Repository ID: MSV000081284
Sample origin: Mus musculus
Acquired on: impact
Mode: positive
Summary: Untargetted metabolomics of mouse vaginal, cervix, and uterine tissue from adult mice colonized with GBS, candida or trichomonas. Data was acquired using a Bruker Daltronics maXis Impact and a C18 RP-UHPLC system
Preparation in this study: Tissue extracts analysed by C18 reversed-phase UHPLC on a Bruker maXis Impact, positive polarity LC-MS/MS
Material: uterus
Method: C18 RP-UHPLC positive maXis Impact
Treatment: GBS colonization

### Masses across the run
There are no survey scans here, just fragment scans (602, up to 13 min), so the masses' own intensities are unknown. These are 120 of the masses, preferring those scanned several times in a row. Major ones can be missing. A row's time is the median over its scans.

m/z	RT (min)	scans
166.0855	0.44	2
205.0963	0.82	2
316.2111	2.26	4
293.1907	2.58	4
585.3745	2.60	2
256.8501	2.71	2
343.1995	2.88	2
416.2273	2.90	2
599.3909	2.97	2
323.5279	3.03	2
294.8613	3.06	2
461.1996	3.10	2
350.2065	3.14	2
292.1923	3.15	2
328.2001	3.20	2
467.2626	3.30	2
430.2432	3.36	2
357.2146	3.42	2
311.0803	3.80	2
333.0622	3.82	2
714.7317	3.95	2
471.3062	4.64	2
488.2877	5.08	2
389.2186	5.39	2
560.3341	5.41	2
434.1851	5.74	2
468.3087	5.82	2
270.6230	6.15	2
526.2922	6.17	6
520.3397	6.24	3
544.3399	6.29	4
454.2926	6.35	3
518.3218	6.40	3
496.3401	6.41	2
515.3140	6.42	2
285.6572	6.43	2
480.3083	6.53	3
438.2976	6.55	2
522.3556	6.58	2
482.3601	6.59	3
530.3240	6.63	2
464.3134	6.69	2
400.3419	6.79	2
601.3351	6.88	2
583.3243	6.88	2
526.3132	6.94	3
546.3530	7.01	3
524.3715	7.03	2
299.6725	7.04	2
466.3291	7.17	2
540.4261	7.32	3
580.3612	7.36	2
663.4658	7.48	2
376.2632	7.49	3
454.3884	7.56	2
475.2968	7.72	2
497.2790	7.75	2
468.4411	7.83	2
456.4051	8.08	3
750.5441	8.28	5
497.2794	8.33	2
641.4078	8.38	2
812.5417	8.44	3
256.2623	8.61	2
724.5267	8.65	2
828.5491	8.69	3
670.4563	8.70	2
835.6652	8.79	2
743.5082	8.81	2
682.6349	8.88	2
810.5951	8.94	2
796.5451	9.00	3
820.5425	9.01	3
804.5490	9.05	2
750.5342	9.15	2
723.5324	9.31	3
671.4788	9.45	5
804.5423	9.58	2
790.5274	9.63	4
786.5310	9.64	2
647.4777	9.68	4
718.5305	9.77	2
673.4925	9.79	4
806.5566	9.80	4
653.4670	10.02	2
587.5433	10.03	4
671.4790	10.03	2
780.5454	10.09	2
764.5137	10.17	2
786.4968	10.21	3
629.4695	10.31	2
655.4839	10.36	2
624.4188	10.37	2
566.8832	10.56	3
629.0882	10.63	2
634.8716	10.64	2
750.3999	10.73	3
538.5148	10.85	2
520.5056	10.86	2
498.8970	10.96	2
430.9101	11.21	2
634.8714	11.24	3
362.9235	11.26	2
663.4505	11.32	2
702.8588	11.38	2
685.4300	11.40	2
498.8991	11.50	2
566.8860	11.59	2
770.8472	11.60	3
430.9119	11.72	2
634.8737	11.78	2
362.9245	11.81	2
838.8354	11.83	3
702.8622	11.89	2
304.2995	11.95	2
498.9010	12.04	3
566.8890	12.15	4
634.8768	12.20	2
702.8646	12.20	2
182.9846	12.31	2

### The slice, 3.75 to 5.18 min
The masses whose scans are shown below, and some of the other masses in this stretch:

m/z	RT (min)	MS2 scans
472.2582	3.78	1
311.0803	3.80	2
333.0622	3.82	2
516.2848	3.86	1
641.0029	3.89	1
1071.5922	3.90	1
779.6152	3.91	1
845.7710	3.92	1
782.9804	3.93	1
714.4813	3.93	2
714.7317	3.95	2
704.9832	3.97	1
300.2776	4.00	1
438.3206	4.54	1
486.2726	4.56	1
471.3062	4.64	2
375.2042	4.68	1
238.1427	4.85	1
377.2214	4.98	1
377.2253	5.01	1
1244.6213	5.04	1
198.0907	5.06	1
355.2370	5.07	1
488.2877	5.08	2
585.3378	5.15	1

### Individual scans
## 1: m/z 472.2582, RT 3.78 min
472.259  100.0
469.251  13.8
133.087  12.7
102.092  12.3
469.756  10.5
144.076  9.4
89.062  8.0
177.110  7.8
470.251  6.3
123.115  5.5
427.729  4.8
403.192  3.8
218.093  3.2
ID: Small ions: 144.076 C5H10N3O2+, 102.092 C5H12NO+.

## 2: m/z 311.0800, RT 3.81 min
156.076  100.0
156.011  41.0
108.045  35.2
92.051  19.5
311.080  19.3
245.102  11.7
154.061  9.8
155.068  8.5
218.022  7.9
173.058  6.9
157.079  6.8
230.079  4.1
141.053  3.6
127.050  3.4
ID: [M+H]+ of C12H14N4O4S, probably Sulfadimethoxine, COc1cc(NS(=O)(=O)c2ccc(N)cc2)nc(OC)n1. Likely class: Benzene and substituted derivatives.
Ranked candidates for C12H14N4O4S [M+H]+: Sulfadimethoxine, COc1cc(NS(=O)(=O)c2ccc(N)cc2)nc(OC)n1: 79%; sulphamoprine, COc1cc(OC)nc(NS(=O)(=O)c2ccc(N)cc2)n1: 9%; Sulfadoxine, COc1ncnc(NS(=O)(=O)c2ccc(N)cc2)c1OC: 5%; something else: 7%
Annotated peaks: 108.045 C6H6NO+; 154.061 C6H8N3O2+ (piece *Nc1cc(OC)nc(OC)n1); 156.011 C6H6NO2S+ (piece *S(=O)(=O)c1ccc(N)cc1); 156.076 C6H10N3O2+ (piece *Nc1cc(OC)nc(OC)n1); 218.022 C6H8N3O4S+ (piece *S(=O)(=O)Nc1cc(OC)nc(OC)n1); 245.102 C12H13N4O2+ loss of H2O2S; 311.080 C12H15N4O4S+ precursor

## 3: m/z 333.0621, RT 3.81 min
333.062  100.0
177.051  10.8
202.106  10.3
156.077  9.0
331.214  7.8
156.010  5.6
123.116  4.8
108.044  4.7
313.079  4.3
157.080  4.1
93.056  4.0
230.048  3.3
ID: Comes out with scan 2, and together they fit one molecule, C12H14N4O4S, as [M+H]+ there and [M+Na]+ here. [M+Na]+ of C12H14N4O4S, probably Sulfadimethoxine, COc1cc(NS(=O)(=O)c2ccc(N)cc2)nc(OC)n1.

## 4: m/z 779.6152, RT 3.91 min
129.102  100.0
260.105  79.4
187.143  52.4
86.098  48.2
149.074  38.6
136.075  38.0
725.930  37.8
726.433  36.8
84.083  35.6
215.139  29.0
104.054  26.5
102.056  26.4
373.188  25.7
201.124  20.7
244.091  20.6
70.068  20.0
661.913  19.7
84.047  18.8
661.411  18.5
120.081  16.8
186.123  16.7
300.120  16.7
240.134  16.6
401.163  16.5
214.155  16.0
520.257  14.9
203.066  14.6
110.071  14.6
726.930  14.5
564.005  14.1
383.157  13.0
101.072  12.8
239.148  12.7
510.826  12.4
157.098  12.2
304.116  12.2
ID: Small ions: 120.081 C8H10N+, 102.056 C4H8NO2+, 101.072 C4H9N2O+.

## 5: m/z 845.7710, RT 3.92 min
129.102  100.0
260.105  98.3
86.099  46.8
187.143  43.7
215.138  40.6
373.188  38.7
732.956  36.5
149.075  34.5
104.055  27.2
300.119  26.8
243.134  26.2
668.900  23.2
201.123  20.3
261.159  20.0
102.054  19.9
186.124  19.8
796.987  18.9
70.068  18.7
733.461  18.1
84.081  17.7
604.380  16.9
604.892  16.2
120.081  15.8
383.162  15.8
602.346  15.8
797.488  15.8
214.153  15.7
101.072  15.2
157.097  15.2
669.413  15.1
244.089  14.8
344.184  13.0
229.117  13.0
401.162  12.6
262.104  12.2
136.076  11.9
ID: Small ions: 136.076 C8H10NO+, 120.081 C8H10N+, 102.054 C4H8NO2+, 84.081 C5H10N+.

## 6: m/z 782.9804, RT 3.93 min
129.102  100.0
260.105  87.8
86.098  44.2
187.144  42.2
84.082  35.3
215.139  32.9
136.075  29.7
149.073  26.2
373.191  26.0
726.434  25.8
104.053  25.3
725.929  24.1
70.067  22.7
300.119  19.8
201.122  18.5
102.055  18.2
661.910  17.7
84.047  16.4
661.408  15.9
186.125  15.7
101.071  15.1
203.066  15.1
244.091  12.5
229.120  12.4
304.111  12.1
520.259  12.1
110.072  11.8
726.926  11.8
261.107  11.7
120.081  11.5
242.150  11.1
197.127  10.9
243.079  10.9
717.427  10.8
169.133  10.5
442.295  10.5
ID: Small ions: 120.081 C8H10N+, 102.055 C4H8NO2+, 101.071 C4H9N2O+.

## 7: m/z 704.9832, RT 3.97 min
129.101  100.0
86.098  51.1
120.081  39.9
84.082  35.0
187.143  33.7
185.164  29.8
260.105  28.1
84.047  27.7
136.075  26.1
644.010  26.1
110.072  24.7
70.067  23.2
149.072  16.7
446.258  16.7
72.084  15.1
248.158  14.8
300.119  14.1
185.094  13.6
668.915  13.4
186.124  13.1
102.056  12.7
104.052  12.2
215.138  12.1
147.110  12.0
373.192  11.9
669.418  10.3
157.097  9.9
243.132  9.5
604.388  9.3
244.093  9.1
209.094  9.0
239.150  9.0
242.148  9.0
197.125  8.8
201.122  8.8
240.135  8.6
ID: Small ions: 120.081 C8H10N+.

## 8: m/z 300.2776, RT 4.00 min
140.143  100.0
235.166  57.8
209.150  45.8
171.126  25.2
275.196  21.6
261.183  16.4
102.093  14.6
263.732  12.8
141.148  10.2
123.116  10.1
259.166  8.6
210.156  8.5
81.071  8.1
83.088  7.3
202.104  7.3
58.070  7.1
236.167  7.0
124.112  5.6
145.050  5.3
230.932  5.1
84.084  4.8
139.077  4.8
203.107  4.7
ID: Unknown.

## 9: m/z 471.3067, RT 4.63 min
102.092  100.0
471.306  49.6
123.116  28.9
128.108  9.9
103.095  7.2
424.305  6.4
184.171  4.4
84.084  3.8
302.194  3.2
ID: Ion C24H43N2O7+, likely [M+H]+ of C24H42N2O7; structure open.
Annotated peaks: 102.092 C5H12NO+; 123.116 C9H15+; 184.171 C11H22NO+; 471.306 C24H43N2O7+ precursor

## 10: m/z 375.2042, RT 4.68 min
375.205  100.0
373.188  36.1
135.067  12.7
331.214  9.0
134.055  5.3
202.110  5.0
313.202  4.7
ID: Tentative composition C24H27N2O2+. A better scan would help confirm this.

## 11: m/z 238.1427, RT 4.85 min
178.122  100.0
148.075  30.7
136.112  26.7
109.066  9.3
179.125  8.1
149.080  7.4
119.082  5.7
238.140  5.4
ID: Ion C13H20NO3+, likely [M+H]+ of C13H19NO3; structure open.
Annotated peaks: 136.112 C9H14N+; 148.075 C9H10NO+ loss of C4H10O2; 178.122 C11H16NO+ loss of C2H4O2

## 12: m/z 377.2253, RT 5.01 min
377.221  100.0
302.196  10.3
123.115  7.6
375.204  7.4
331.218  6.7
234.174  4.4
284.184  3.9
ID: Tentative composition C21H30FN2O3+. A better scan would help confirm this.

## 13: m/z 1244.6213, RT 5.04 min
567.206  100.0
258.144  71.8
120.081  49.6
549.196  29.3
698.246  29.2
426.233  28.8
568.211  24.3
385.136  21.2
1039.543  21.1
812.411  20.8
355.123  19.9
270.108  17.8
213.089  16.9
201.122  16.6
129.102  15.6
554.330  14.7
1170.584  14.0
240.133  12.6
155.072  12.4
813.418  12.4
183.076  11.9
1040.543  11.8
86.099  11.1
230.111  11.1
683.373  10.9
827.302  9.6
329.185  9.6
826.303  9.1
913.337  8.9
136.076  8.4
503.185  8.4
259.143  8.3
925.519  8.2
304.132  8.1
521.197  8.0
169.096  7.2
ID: Small ions: 136.076 C8H10NO+, 120.081 C8H10N+.

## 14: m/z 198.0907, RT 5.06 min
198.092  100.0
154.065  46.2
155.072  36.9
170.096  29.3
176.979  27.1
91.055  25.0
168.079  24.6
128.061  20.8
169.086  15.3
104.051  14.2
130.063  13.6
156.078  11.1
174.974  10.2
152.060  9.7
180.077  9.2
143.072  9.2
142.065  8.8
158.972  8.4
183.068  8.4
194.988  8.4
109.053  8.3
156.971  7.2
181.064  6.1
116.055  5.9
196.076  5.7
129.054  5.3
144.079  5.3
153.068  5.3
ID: Tentative composition C13H12NO+. This spectrum alone may not be enough to confirm it.

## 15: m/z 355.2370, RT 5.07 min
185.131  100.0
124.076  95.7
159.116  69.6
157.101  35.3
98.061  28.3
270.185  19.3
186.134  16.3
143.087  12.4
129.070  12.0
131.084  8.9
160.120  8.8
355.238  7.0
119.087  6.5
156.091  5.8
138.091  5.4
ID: Tentative composition C22H31N2O2+.
Annotated peaks: 124.076 C7H10NO+; 129.070 C10H9+; 138.091 C8H12NO+; 157.101 C12H13+; 159.116 C12H15+; 185.131 C14H17+; 270.185 C18H24NO+ loss of C4H7NO; 355.238 C22H31N2O2+ precursor

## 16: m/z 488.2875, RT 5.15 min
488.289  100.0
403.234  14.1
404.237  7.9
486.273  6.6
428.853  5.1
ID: Tentative composition C28H39N3NaO3+. A better scan would help confirm this.

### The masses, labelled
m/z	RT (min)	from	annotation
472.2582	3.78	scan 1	unassigned
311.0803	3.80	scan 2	likely Sulfadimethoxine, C12H14N4O4S [M+H]+, often an added standard
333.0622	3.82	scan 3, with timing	probably [M+Na]+ of the molecule that gives 311.0803 (likely Sulfadimethoxine), often an added standard
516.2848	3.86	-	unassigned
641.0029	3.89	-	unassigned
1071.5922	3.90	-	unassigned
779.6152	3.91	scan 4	unassigned
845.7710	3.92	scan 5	unassigned
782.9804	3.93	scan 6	unassigned
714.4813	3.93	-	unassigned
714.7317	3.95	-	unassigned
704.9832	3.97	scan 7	unassigned
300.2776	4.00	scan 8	unassigned
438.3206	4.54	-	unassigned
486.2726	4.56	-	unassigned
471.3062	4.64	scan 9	probably C24H42N2O7 [M+H]+
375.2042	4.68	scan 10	tentatively C24H27N2O2+
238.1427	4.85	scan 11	probably C13H19NO3 [M+H]+
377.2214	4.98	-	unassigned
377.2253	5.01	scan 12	tentatively C21H30FN2O3+
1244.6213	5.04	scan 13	unassigned
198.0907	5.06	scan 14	tentatively C13H12NO+
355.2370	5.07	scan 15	tentatively C22H31N2O2+
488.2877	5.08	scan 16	tentatively C28H39N3NaO3+
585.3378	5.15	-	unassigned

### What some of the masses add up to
- At 3.80 min, 2 masses probably come from one molecule, likely Sulfadimethoxine (C12H14N4O4S), often an added standard: 311.0803 [M+H]+ and 333.0622 [M+Na]+.